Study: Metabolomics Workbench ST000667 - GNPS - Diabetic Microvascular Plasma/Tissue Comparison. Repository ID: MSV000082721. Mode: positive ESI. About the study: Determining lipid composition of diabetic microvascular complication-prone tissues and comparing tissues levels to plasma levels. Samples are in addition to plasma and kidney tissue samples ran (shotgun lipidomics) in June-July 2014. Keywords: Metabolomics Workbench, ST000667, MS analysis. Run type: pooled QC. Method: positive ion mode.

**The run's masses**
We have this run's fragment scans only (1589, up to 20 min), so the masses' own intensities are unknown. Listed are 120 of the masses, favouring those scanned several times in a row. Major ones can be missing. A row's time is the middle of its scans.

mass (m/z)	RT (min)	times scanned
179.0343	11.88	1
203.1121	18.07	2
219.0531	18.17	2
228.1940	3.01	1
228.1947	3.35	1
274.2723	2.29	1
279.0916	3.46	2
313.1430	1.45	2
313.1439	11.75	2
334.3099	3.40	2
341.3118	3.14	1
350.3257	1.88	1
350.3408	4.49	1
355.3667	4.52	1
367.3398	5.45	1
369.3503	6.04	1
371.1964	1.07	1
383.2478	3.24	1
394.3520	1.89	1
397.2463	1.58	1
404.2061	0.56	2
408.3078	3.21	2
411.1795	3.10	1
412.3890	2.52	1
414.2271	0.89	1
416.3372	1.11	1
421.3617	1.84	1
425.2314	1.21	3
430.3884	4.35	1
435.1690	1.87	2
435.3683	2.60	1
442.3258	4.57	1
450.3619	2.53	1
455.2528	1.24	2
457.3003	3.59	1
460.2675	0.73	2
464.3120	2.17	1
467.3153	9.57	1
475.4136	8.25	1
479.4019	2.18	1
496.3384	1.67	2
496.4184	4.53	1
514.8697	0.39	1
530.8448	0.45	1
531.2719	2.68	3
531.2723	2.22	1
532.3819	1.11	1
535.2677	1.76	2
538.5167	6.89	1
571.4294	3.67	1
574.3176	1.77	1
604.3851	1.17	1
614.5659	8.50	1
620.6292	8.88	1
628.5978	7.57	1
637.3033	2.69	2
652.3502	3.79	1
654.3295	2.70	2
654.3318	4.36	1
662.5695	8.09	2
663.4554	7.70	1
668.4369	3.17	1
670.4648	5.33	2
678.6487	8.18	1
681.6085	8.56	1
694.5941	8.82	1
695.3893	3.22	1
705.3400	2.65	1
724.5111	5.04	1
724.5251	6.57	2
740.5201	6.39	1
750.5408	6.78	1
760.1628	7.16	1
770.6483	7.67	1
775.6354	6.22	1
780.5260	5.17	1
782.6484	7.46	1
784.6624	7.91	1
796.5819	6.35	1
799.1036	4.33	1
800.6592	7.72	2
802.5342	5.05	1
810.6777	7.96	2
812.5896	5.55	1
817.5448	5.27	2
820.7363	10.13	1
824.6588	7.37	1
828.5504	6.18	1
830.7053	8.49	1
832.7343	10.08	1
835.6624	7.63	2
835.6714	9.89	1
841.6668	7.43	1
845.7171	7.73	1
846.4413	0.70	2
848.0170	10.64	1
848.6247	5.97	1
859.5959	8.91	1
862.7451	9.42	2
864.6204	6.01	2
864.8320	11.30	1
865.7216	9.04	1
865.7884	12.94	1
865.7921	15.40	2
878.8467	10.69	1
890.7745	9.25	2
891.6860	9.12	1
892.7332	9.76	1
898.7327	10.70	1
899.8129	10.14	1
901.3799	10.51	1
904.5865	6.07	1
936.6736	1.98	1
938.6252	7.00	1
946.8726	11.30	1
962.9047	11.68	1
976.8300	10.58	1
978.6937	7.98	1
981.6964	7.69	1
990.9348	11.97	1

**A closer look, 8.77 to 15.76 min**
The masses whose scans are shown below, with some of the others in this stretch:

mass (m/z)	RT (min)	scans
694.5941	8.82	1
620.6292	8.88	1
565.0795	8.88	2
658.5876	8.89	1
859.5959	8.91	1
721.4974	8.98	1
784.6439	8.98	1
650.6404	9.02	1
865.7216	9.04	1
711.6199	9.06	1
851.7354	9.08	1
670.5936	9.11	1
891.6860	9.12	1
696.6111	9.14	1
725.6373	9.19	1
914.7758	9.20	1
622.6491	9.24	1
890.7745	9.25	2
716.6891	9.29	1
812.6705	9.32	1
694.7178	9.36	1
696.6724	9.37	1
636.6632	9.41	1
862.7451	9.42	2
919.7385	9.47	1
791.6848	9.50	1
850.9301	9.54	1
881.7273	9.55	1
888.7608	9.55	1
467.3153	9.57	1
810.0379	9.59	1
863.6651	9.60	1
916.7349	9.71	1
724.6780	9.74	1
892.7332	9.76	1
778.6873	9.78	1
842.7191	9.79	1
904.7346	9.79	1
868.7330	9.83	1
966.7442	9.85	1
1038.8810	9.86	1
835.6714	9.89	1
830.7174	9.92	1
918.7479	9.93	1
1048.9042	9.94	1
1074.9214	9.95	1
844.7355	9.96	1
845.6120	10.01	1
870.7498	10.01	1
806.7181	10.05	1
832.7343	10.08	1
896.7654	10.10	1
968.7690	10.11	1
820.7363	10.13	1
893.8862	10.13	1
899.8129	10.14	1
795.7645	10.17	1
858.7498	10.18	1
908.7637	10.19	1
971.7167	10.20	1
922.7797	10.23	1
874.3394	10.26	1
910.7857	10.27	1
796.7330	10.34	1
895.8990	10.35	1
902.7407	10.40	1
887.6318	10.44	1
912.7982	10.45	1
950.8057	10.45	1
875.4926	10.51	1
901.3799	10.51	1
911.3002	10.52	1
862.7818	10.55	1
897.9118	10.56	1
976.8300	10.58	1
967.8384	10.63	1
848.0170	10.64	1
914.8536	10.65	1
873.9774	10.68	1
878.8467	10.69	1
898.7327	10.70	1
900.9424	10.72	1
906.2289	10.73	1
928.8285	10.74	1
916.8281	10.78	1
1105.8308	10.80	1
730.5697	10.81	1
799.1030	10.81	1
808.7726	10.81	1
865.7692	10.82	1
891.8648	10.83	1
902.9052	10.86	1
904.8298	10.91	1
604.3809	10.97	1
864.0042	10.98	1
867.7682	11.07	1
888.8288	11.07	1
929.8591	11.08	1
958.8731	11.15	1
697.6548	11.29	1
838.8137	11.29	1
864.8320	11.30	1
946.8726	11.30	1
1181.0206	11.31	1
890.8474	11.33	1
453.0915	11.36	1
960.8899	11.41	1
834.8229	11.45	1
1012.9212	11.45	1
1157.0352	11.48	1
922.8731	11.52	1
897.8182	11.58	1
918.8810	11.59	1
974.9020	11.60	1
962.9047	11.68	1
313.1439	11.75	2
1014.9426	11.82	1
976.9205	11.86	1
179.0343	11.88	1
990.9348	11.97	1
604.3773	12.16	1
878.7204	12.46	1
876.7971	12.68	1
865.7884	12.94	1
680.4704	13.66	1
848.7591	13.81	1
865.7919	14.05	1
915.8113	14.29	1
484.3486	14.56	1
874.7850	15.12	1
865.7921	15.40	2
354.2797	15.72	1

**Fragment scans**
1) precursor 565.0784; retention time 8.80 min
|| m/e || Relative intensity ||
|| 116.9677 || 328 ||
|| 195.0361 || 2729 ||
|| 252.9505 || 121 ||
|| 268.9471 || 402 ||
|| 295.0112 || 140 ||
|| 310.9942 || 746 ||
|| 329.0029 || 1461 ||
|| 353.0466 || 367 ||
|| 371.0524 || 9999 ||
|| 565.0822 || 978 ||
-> Candidate ion formulas, none certain: C27H22N2O8PS+ 0.09.

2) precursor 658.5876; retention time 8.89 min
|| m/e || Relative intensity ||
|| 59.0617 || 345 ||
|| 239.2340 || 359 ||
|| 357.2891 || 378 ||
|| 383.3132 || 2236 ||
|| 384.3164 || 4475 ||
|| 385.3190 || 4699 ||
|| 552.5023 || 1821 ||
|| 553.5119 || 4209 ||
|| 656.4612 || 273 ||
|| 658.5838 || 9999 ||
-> Best ion formula, uncertain: C39H78NO6+. The selected precursor is its M+2 isotope peak.

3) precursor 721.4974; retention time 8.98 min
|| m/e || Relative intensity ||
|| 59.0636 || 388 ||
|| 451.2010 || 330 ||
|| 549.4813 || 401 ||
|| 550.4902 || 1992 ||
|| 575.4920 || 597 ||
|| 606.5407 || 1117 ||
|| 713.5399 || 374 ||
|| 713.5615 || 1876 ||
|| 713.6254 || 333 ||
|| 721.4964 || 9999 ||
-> Best ion formula, uncertain: C38H74O10P+.

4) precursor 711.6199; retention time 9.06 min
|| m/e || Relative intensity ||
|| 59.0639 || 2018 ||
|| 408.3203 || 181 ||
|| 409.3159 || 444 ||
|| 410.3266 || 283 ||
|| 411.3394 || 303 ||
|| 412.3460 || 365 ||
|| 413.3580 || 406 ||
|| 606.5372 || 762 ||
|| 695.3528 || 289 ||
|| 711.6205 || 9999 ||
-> Composition C42H83N2O6+; not identified further. Another ion of the same compound would help confirm this.

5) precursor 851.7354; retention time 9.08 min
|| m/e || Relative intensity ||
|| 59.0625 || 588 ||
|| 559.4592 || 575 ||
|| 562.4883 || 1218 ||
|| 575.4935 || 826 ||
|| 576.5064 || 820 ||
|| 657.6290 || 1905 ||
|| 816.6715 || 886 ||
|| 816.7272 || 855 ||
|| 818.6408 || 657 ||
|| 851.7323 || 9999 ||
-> No annotation.

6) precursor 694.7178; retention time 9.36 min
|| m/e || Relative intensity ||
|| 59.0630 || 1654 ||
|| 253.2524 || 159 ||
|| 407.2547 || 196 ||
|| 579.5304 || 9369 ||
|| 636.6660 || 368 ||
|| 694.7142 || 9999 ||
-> Likely inorganic or metal-containing ion.

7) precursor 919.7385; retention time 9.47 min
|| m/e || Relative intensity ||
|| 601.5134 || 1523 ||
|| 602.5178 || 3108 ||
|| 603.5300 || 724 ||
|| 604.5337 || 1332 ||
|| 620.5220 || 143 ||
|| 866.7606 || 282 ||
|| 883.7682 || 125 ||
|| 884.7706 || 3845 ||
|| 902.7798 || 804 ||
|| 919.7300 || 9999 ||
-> Best ion formula, uncertain: C57H100NaO7+. Another ion of the same compound would help confirm this.

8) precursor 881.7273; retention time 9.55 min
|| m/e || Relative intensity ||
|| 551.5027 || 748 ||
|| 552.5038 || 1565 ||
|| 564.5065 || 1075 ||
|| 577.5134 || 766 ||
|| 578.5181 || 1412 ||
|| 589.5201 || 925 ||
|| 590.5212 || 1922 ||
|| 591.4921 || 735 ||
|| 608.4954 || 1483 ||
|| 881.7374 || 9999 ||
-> Best ion formula, uncertain: C55H97N2O6+. Another ion of the same compound would help confirm this.
Assigned peaks:
- 881.7374: C55H97N2O6+ precursor
- 591.4921: C39H63N2O2+
- 589.5201: C38H69O4+
- 578.5181: C39H66N2O+•
- 577.5134: C32H69N2O6+
- 552.5038: C37H64N2O+•
- 551.5027: C35H67O4+

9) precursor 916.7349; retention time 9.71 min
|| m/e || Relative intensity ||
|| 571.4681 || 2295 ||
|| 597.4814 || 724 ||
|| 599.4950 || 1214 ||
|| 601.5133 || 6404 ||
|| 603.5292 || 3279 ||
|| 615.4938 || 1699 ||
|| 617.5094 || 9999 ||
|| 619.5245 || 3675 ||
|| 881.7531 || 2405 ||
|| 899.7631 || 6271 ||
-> [M+NH4]+ of TG 56:10, C59H94O6 (rule-based lipid annotation).
Assigned peaks:
- 619.5245: C39H71O5+
- 617.5094: C39H69O5+
- 615.4938: C39H67O5+
- 571.4681: C37H63O4+

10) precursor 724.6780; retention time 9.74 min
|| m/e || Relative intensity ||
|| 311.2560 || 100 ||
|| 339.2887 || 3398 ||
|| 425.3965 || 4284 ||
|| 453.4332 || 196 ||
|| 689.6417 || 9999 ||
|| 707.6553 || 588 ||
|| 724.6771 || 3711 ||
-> [M+NH4]+ of DG 18:1_24:0, C45H86O5 (rule-based lipid annotation).
Assigned peaks:
- 724.6771: C45H90NO5+ precursor
- 707.6553: C45H87O5+ (loss of NH3)
- 689.6417: C45H85O4+ (loss of H2O + NH3)
- 425.3965: C27H53O3+
- 339.2887: C21H39O3+

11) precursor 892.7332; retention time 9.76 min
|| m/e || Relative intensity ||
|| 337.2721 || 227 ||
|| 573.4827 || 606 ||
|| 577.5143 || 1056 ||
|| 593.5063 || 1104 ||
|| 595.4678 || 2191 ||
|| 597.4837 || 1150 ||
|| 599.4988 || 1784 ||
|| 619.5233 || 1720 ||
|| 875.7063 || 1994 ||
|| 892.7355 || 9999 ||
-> Lipid: TG 54:8 (C57H94O6, [M+NH4]+).
Assigned peaks:
- 892.7355: C57H98NO6+ precursor
- 875.7063: C57H95O6+ (loss of NH3)
- 599.4988: C39H67O4+
- 597.4837: C39H65O4+
- 595.4678: C39H63O4+
- 577.5143: C37H69O4+
- 337.2721: C21H37O3+

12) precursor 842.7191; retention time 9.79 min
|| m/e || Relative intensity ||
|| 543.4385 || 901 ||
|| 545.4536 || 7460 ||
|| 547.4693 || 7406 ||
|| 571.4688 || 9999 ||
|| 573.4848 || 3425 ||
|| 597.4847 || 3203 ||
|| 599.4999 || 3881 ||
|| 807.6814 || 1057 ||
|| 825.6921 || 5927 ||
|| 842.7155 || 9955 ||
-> triacylglycerol; TG 50:5; C53H92O6; [M+NH4]+. Sum composition; the individual chains are not resolved.
Assigned peaks:
- 842.7155: C53H96NO6+ precursor
- 825.6921: C53H93O6+ (loss of NH3)
- 807.6814: C53H91O5+ (loss of H2O + NH3)
- 599.4999: C39H67O4+
- 597.4847: C39H65O4+
- 573.4848: C37H65O4+
- 571.4688: C37H63O4+
- 547.4693: C35H63O4+
- 545.4536: C35H61O4+
- 543.4385: C35H59O4+

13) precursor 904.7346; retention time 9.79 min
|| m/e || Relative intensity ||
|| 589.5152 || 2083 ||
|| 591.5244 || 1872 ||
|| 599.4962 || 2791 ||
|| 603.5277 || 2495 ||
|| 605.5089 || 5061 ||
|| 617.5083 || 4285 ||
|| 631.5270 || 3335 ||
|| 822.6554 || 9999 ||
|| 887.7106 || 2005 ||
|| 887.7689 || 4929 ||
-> Composition C58H98NO6+; not identified further.

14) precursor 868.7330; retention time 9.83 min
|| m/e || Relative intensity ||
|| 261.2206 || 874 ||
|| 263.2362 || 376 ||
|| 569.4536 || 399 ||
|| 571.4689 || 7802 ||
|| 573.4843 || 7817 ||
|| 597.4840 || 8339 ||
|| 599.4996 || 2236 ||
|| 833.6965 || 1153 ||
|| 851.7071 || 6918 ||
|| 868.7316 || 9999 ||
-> Level 3: TG 52:6 | C55H94O6 | [M+NH4]+.
Assigned peaks:
- 868.7316: C55H98NO6+ precursor
- 851.7071: C55H95O6+ (loss of NH3)
- 833.6965: C55H93O5+ (loss of H2O + NH3)
- 599.4996: C39H67O4+
- 597.4840: C39H65O4+
- 573.4843: C37H65O4+
- 571.4689: C37H63O4+
- 569.4536: C37H61O4+
- 263.2362: C18H31O+
- 261.2206: C18H29O+

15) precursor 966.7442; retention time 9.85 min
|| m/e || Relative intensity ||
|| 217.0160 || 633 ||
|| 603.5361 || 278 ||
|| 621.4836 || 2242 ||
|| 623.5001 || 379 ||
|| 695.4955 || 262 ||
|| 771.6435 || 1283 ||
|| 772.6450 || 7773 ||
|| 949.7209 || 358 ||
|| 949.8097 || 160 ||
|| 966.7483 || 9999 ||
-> Precursor ion composition C63H100NO6+; no structure assigned.
Assigned peaks:
- 966.7483: C63H100NO6+ precursor
- 949.7209: C63H97O6+ (loss of NH3)
- 772.6450: C48H86NO6+
- 623.5001: C41H67O4+
- 621.4836: C41H65O4+

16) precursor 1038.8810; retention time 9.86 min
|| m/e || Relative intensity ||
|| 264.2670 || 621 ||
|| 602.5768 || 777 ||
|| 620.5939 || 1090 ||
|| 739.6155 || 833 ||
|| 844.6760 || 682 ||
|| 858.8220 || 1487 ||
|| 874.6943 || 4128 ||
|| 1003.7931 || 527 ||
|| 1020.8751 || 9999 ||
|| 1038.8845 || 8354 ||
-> Ion C62H120NO10+, likely [M+H]+ of C62H119NO10; structure open. This scan alone may not settle the call.
Assigned peaks:
- 1038.8845: C62H120NO10+ precursor
- 1020.8751: C62H118NO9+ (loss of H2O)
- 858.8220: C56H108NO4+
- 620.5939: C40H78NO3+
- 264.2670: C18H34N+

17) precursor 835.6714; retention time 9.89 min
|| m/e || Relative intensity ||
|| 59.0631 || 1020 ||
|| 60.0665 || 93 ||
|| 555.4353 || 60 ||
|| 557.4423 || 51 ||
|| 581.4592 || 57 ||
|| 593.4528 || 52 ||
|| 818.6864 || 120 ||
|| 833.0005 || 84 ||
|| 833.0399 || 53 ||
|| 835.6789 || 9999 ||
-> Composition C52H92NaO6+; not identified further. Another ion of the same compound would help confirm this.

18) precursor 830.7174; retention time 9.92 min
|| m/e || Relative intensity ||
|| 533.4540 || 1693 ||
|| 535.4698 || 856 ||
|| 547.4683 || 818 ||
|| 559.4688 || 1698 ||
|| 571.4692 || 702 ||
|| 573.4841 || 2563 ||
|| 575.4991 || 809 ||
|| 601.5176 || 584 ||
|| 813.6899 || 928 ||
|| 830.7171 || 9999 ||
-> Level 3: TG 49:4 | C52H92O6 | [M+NH4]+.
Assigned peaks:
- 830.7171: C52H96NO6+ precursor
- 813.6899: C52H93O6+ (loss of NH3)
- 601.5176: C39H69O4+
- 575.4991: C37H67O4+
- 573.4841: C37H65O4+
- 571.4692: C37H63O4+
- 559.4688: C36H63O4+
- 547.4683: C35H63O4+
- 535.4698: C34H63O4+
- 533.4540: C34H61O4+

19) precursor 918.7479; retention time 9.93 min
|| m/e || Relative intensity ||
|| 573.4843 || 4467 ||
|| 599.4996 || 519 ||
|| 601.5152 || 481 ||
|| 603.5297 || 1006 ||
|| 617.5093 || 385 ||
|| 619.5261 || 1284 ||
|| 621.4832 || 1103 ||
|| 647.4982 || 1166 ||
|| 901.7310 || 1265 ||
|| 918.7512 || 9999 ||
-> Lipid: TG 56:9 (C59H96O6, [M+NH4]+).
Assigned peaks:
- 918.7512: C59H100NO6+ precursor
- 901.7310: C59H97O6+ (loss of NH3)
- 647.4982: C43H67O4+
- 621.4832: C41H65O4+
- 619.5261: C39H71O5+
- 617.5093: C39H69O5+
- 603.5297: C39H71O4+
- 601.5152: C39H69O4+
- 599.4996: C39H67O4+
- 573.4843: C37H65O4+

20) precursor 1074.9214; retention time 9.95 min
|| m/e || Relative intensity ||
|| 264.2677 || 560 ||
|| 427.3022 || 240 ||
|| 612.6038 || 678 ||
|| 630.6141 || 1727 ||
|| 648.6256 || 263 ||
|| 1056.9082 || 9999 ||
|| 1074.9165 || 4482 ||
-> Ion C66H124NO9+, likely [M+H]+ of C66H123NO9; structure open. Class: Sphingolipids.
Assigned peaks:
- 1074.9165: C66H124NO9+ precursor
- 1056.9082: C66H122NO8+ (loss of H2O)
- 630.6141: C42H80NO2+
- 264.2677: C18H34N+
Possible structures for C66H123NO9 [M+H]+ (probability):
- CCCCCCC=CCCCCCCCCCC(=O)OC1C(OCC(NC(=O)CCCCCCCCCCCCCC=CCCCCCCCC)C(O)C=CCCCCCCCCCCCCC)OC(CO)C(O)C1O (in silico) 0.17
- none of these 0.83

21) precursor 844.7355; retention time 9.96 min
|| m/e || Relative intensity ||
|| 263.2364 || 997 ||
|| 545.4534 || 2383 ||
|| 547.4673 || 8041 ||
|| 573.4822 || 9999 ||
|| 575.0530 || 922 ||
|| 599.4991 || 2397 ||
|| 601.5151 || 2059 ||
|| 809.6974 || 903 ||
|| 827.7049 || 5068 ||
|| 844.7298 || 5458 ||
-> Formula only (level 4): ion C53H98NO6+; adduct uncertain.
Assigned peaks:
- 844.7298: C53H98NO6+ precursor
- 809.6974: C53H93O5+ (loss of H2O + NH3)
- 601.5151: C39H69O4+
- 599.4991: C39H67O4+
- 545.4534: C35H61O4+
- 263.2364: C18H31O+

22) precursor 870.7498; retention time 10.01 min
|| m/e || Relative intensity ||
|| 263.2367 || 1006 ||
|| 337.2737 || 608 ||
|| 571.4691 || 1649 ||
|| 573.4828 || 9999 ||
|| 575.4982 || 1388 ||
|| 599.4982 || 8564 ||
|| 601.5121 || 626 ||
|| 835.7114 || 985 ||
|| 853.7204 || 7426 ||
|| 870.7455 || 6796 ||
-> Level 4: C55H100NO6+.
Assigned peaks:
- 870.7455: C55H100NO6+ precursor
- 835.7114: C55H95O5+ (loss of H2O + NH3)
- 571.4691: C37H63O4+
- 337.2737: C21H37O3+
- 263.2367: C18H31O+

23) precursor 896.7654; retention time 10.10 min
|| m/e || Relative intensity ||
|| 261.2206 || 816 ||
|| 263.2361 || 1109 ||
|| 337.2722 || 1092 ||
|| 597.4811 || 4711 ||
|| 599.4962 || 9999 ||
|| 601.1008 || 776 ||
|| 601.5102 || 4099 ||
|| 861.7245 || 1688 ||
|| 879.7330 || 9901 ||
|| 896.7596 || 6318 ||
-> Precursor ion composition C57H102NO6+; no structure assigned.
Assigned peaks:
- 896.7596: C57H102NO6+ precursor
- 601.5102: C38H67NO4+•
- 337.2722: C21H37O3+
- 263.2361: C18H31O+
- 261.2206: C18H29O+

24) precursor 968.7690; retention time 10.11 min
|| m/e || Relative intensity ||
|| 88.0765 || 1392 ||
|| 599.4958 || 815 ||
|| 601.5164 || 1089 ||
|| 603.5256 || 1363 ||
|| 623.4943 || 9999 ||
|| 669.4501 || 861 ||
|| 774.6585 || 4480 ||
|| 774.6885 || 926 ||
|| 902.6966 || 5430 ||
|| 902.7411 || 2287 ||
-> Best ion formula, uncertain: C63H102NO6+.
Assigned peaks:
- 902.7411: C62H96NO3+
- 902.6966: C61H92NO4+
- 774.6885: C56H88N+
- 669.4501: C44H61O5+
- 623.4943: C40H65NO4+•
- 603.5256: C38H69NO4+•
- 601.5164: C39H69O4+

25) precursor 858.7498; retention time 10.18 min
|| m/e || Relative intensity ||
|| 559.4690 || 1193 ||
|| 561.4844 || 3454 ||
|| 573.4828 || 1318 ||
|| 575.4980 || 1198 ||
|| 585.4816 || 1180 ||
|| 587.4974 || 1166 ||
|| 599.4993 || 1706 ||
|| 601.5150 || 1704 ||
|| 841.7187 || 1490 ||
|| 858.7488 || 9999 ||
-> Composition C54H100NO6+; not identified further. Class: Glycerolipids.
Assigned peaks:
- 858.7488: C54H100NO6+ precursor
- 601.5150: C39H69O4+
- 599.4993: C39H67O4+
- 561.4844: C36H65O4+
- 559.4690: C36H63O4+

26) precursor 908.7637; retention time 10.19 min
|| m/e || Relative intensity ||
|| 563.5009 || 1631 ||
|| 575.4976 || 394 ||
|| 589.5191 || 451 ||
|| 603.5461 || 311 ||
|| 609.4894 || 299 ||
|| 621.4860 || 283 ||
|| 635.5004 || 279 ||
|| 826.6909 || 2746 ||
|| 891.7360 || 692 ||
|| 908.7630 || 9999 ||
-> Composition C58H102NO6+; not identified further. Class: Glycerolipids.
Assigned peaks:
- 908.7630: C58H102NO6+ precursor
- 826.6909: C52H92NO6+ (loss of C6H10)
- 635.5004: C42H67O4+
- 621.4860: C41H65O4+
- 609.4894: C40H65O4+
- 603.5461: C43H71O+
- 589.5191: C38H69O4+
- 563.5009: C36H67O4+

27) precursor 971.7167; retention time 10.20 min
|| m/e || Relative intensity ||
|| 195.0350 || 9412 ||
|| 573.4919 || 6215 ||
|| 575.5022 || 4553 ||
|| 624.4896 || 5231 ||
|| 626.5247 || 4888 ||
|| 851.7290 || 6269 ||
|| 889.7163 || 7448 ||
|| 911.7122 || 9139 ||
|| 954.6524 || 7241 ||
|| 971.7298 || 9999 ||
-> No annotation.

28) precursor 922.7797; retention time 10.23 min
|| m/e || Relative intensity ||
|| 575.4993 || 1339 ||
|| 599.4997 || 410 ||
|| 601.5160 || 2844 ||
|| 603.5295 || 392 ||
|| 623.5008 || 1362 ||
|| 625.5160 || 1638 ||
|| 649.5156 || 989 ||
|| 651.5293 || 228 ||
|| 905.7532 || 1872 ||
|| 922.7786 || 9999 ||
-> triacylglycerol; TG 56:7; C59H100O6; [M+NH4]+. Only the total of carbons and double bonds is known.
Assigned peaks:
- 922.7786: C59H104NO6+ precursor
- 905.7532: C59H101O6+ (loss of NH3)
- 651.5293: C43H71O4+
- 649.5156: C43H69O4+
- 625.5160: C41H69O4+
- 623.5008: C41H67O4+
- 601.5160: C39H69O4+
- 599.4997: C39H67O4+
- 575.4993: C37H67O4+

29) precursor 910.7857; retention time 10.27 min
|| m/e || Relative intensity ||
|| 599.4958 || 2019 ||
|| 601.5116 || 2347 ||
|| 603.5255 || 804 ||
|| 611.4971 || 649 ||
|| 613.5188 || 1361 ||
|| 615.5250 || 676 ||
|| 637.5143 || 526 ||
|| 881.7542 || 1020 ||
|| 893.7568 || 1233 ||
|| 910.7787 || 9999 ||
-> Composition C58H104NO6+; not identified further. Class: Glycerolipids.
Assigned peaks:
- 910.7787: C58H104NO6+ precursor
- 893.7568: C58H101O6+ (loss of NH3)
- 881.7542: C57H101O6+ (loss of CH3N)
- 637.5143: C42H69O4+
- 615.5250: C39H69NO4+•
- 613.5188: C40H69O4+
- 603.5255: C38H69NO4+•

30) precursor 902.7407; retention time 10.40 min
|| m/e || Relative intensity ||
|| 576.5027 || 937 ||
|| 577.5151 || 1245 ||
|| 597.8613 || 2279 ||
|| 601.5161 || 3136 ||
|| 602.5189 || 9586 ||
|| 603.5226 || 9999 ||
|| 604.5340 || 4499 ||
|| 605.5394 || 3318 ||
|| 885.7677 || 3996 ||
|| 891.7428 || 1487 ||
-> Best ion formula, uncertain: C53H101NNaO8+. Another ion of the same compound would help confirm this.

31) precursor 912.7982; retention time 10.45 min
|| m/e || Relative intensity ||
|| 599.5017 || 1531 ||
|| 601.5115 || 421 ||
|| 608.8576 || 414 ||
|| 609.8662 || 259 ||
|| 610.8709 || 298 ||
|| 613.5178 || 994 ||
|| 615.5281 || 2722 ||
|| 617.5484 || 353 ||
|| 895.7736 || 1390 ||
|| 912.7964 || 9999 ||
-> [M+NH4]+ of TG 55:5, C58H102O6 (rule-based lipid annotation).
Assigned peaks:
- 912.7964: C58H106NO6+ precursor
- 895.7736: C58H103O6+ (loss of NH3)
- 617.5484: C40H73O4+
- 613.5178: C40H69O4+
- 599.5017: C39H67O4+

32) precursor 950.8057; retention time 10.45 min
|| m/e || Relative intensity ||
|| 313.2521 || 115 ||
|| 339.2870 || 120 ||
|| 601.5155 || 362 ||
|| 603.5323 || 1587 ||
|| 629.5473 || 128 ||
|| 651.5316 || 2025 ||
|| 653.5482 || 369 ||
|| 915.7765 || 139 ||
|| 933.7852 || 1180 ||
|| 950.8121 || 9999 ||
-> Ion C61H108NO6+, likely [M+NH4]+ of C61H104O6; structure open. Class: Glycerolipids.
Assigned peaks:
- 950.8121: C61H108NO6+ precursor
- 933.7852: C61H105O6+ (loss of NH3)
- 915.7765: C61H103O5+ (loss of H2O + NH3)
- 653.5482: C43H73O4+
- 651.5316: C43H71O4+
- 629.5473: C41H73O4+
- 603.5323: C39H71O4+
- 601.5155: C39H69O4+
- 339.2870: C21H39O3+
- 313.2521: C22H33O+

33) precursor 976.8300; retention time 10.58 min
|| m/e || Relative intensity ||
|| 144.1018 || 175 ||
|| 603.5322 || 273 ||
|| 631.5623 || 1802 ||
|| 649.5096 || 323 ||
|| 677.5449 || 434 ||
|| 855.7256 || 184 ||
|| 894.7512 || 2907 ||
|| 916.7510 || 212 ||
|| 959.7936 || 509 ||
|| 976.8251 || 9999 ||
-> Composition C63H110NO6+; not identified further. Class: Glycerolipids.
Assigned peaks:
- 976.8251: C63H110NO6+ precursor
- 894.7512: C57H100NO6+ (loss of C6H10)
- 677.5449: C45H73O4+
- 649.5096: C42H67NO4+•
- 631.5623: C41H75O4+
- 603.5322: C39H71O4+

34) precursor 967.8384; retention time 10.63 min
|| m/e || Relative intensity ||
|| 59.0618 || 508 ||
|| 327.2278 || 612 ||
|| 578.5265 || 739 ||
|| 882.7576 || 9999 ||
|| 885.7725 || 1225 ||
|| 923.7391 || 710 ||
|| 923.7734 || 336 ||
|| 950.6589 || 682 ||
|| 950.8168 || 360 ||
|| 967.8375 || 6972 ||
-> Best ion formula, uncertain: C61H111N2O6+. Another ion of the same compound would help confirm this.
Assigned peaks:
- 967.8375: C61H111N2O6+ precursor
- 885.7725: C60H101O4+
- 882.7576: C56H100NO6+ (loss of C5H11N)
- 327.2278: C17H31N2O4+

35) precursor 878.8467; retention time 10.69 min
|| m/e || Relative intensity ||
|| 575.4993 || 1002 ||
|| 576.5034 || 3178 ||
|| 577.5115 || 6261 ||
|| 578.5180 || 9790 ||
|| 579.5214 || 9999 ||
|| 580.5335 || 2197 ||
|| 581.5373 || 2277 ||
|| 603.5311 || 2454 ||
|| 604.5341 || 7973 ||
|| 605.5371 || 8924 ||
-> Best ion formula, uncertain: C56H112NO5+. This scan alone may not settle the call. Some main peaks are unassigned, so the spectrum may be mixed.

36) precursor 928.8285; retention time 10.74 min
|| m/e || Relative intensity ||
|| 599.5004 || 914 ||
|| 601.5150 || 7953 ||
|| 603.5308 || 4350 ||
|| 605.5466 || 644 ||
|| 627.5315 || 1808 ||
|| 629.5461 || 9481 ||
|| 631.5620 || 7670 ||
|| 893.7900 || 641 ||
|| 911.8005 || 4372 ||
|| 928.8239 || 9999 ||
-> Lipid: TG 56:4 (C59H106O6, [M+NH4]+).
Assigned peaks:
- 928.8239: C59H110NO6+ precursor
- 911.8005: C59H107O6+ (loss of NH3)
- 893.7900: C59H105O5+ (loss of H2O + NH3)
- 631.5620: C41H75O4+
- 629.5461: C41H73O4+
- 627.5315: C41H71O4+
- 605.5466: C39H73O4+
- 603.5308: C39H71O4+
- 601.5150: C39H69O4+
- 599.5004: C39H67O4+

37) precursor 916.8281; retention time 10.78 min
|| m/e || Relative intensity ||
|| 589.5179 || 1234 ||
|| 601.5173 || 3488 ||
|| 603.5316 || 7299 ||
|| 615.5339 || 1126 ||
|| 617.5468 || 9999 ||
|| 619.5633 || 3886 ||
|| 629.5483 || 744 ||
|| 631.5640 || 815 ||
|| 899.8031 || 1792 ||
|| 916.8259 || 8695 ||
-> [M+NH4]+ of TG 55:3, C58H106O6 (rule-based lipid annotation).
Assigned peaks:
- 916.8259: C58H110NO6+ precursor
- 899.8031: C58H107O6+ (loss of NH3)
- 631.5640: C41H75O4+
- 629.5483: C41H73O4+
- 619.5633: C40H75O4+
- 617.5468: C40H73O4+
- 615.5339: C40H71O4+
- 603.5316: C39H71O4+
- 601.5173: C39H69O4+
- 589.5179: C38H69O4+

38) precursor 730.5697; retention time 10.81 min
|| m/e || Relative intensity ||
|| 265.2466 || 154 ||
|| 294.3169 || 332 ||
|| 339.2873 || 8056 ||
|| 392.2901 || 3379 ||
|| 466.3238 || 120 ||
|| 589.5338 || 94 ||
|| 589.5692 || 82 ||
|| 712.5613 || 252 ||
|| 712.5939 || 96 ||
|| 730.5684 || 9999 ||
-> Composition C41H81NO7P+; not identified further. Class: Glycerophospholipids.
Assigned peaks:
- 730.5684: C41H81NO7P+ precursor
- 392.2901: C20H43NO4P+
- 339.2873: C21H39O3+
- 294.3169: C20H40N+

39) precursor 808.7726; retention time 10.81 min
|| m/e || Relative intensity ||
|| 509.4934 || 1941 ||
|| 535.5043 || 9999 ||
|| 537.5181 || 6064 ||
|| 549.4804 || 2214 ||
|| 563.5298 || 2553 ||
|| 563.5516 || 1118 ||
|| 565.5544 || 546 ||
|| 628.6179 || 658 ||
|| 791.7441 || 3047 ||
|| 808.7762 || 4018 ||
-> Composition C51H102NO5+; not identified further. Class: Glycerolipids.
Assigned peaks:
- 808.7762: C51H102NO5+ precursor
- 791.7441: C51H99O5+ (loss of NH3)
- 565.5544: C37H73O3+
- 535.5043: C35H67O3+
- 509.4934: C33H65O3+

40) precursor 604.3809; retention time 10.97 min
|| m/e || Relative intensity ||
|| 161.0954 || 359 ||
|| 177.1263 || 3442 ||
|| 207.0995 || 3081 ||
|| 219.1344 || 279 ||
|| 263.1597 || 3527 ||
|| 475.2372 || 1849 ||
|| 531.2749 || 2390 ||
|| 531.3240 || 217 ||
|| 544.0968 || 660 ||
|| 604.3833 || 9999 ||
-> Best ion formula, uncertain: C34H54NO8+. This scan alone may not settle the call.

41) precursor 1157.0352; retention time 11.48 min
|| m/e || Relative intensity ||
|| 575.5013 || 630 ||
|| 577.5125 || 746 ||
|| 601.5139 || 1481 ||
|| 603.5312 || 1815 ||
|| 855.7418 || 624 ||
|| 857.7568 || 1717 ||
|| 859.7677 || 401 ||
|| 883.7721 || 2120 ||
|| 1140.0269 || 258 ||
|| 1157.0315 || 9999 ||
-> Ion C73H138NO8+, likely [M+NH4]+ of C73H134O8; structure open.

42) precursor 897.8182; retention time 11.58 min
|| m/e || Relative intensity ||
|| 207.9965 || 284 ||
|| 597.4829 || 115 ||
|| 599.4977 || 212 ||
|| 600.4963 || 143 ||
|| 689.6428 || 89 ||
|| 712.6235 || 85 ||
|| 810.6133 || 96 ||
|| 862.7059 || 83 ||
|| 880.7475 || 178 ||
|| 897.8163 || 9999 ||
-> Composition C57H110NaO5+; not identified further. Another ion of the same compound would help confirm this.

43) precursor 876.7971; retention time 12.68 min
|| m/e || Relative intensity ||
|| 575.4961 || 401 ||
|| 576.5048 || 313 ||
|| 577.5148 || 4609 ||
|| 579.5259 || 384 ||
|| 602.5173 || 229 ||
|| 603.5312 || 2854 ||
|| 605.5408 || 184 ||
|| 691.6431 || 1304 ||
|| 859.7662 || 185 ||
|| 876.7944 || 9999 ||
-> Best ion formula, uncertain: C55H106NO6+. This spectrum alone may not be enough to confirm it.
Assigned peaks:
- 876.7944: C55H106NO6+ precursor
- 603.5312: C39H71O4+
- 577.5148: C37H69O4+

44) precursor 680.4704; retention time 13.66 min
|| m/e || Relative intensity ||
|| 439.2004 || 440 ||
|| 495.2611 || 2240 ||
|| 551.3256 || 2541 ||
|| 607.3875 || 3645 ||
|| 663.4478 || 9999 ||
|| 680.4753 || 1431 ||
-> Candidate ion formulas, none certain: C35H70NO9S+ 0.42. Mass differences fit NH3 to 663.4478.

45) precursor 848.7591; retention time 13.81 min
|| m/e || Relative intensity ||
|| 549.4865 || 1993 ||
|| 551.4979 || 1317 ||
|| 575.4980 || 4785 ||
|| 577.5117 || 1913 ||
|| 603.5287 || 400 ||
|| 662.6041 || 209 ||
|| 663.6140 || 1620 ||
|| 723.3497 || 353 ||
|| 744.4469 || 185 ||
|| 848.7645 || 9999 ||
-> Best ion formula, uncertain: C53H100NO6+. The selected precursor is its M+2 isotope peak.

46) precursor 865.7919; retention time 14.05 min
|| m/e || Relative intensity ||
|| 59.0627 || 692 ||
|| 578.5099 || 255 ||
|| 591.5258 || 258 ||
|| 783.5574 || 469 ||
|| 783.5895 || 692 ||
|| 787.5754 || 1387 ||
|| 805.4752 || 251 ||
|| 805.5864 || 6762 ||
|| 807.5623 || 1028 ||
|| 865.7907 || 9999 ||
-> Best ion formula, uncertain: C53H105N2O6+. Another ion of the same compound would help confirm this.

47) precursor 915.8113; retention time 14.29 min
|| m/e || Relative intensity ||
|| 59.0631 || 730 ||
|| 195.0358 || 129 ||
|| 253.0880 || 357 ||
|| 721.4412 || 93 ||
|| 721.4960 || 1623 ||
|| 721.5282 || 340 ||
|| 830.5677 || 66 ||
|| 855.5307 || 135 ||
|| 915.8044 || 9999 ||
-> Best ion formula, uncertain: C57H107N2O6+. Another ion of the same compound would help confirm this.

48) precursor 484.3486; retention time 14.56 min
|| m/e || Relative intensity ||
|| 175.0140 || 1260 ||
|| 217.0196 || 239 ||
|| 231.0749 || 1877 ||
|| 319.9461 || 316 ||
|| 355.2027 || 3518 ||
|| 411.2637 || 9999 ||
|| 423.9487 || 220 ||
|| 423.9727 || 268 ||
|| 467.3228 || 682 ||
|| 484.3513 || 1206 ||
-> Candidate ion formulas, none certain: C29H46N3O3+ 0.32; C25H52NNaO4P+ 0.08.

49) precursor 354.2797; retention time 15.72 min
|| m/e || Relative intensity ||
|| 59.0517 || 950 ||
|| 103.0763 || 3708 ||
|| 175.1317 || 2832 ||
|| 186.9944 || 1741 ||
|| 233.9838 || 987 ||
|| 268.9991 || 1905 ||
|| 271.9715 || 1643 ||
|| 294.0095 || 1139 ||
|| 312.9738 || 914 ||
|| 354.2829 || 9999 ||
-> Small ions: 103.0763 C5H11O2+.

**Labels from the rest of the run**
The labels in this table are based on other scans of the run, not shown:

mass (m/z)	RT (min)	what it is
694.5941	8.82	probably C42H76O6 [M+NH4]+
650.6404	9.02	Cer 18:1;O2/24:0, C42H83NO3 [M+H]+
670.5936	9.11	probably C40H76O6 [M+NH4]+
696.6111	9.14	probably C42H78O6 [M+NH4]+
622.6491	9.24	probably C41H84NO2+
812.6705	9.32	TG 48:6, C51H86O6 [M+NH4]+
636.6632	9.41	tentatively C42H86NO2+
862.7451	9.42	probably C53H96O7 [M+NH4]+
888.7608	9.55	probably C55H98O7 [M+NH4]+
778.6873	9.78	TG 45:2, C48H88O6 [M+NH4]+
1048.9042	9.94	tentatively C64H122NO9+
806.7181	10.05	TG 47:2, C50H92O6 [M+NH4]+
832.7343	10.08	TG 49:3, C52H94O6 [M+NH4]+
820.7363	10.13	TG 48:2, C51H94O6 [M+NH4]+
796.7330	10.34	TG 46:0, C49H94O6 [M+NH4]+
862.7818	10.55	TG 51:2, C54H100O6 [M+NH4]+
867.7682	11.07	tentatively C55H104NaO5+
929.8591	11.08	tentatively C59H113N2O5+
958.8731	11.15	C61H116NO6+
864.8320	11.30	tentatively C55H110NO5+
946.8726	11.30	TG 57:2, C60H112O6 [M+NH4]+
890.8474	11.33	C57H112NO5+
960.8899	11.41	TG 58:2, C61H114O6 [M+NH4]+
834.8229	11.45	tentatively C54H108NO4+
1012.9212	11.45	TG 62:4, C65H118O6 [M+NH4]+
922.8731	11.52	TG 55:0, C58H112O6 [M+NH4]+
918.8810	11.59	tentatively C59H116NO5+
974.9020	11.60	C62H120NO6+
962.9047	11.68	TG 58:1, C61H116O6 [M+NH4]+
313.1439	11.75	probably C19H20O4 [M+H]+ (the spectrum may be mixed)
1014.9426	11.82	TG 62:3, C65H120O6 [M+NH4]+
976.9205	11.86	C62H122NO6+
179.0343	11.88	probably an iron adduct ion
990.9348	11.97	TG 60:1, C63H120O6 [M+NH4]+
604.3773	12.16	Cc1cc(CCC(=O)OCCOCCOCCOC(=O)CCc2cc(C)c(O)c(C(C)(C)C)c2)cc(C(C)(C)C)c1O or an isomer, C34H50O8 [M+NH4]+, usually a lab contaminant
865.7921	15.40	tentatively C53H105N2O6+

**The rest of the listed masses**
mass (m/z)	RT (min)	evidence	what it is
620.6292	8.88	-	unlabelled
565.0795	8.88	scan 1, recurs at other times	unlabelled (perhaps background, or a peak's tail)
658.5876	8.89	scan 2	perhaps an isotope peak of C39H78NO6+
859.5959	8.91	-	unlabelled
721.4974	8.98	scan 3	tentatively C38H74O10P+
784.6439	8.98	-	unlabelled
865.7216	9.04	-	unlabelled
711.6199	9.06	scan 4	probably C42H83N2O6+
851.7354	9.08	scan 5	unlabelled
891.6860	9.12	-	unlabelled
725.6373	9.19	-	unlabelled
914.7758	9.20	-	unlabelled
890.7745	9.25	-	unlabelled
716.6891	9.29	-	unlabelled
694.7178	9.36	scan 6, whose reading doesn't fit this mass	unlabelled
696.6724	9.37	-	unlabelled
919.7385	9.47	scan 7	tentatively C57H100NaO7+
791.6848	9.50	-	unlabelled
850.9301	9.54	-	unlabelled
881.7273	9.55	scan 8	tentatively C55H97N2O6+
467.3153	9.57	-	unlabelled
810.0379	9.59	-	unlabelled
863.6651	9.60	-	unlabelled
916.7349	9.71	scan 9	TG 56:10, C59H94O6 [M+NH4]+
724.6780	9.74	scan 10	DG 18:1_24:0, C45H86O5 [M+NH4]+
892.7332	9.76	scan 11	TG 54:8, C57H94O6 [M+NH4]+
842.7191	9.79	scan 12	TG 50:5, C53H92O6 [M+NH4]+
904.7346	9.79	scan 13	probably C58H98NO6+
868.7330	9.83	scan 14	TG 52:6, C55H94O6 [M+NH4]+
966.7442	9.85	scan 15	C63H100NO6+
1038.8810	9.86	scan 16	probably C62H119NO10 [M+H]+
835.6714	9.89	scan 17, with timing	probably [M+Na]+ of the molecule that gives 830.7174 (TG 49:4)
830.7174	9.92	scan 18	TG 49:4, C52H92O6 [M+NH4]+
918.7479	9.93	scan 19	TG 56:9, C59H96O6 [M+NH4]+
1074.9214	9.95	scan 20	probably C66H123NO9 [M+H]+
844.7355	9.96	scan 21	C53H98NO6+
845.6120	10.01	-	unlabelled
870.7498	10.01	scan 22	C55H100NO6+
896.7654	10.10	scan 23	C57H102NO6+
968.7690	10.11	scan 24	tentatively C63H102NO6+
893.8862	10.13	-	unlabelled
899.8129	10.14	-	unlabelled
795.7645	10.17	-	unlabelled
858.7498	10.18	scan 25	C54H100NO6+
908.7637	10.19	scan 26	C58H102NO6+
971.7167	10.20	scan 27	unlabelled
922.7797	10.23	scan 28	TG 56:7, C59H100O6 [M+NH4]+
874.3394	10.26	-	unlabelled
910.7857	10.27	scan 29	C58H104NO6+
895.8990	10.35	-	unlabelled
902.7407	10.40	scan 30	tentatively C53H101NNaO8+
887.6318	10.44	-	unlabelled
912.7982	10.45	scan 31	TG 55:5, C58H102O6 [M+NH4]+
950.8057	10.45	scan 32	probably C61H104O6 [M+NH4]+
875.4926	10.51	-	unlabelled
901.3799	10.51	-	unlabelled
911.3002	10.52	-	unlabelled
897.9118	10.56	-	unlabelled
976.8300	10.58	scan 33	C63H110NO6+
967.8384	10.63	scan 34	tentatively C61H111N2O6+
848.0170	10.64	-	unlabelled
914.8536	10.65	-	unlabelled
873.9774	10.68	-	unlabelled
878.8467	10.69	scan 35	tentatively C56H112NO5+ (the spectrum may be mixed)
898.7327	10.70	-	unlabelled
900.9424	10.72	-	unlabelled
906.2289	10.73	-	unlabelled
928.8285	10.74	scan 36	TG 56:4, C59H106O6 [M+NH4]+
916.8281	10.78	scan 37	TG 55:3, C58H106O6 [M+NH4]+
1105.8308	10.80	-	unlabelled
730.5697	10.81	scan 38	C41H81NO7P+
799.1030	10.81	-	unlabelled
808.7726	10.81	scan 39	C51H102NO5+
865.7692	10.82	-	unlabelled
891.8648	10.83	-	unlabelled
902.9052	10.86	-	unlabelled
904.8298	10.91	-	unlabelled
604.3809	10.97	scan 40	tentatively C34H54NO8+
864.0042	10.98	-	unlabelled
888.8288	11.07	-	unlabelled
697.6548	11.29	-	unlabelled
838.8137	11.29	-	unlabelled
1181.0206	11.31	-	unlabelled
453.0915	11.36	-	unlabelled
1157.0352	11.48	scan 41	probably C73H134O8 [M+NH4]+
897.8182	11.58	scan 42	probably C57H110NaO5+
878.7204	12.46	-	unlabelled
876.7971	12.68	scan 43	tentatively C55H106NO6+
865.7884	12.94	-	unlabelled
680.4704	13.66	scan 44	unlabelled
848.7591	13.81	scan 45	perhaps an isotope peak of C53H100NO6+
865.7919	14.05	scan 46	tentatively C53H105N2O6+
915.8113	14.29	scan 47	tentatively C57H107N2O6+
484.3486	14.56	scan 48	unlabelled
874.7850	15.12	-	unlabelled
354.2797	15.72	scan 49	unlabelled

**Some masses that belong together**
- At 9.92 min, 2 masses probably come from one molecule, TG 49:4 (C52H92O6): 830.7174 [M+NH4]+ and 835.6714 [M+Na]+.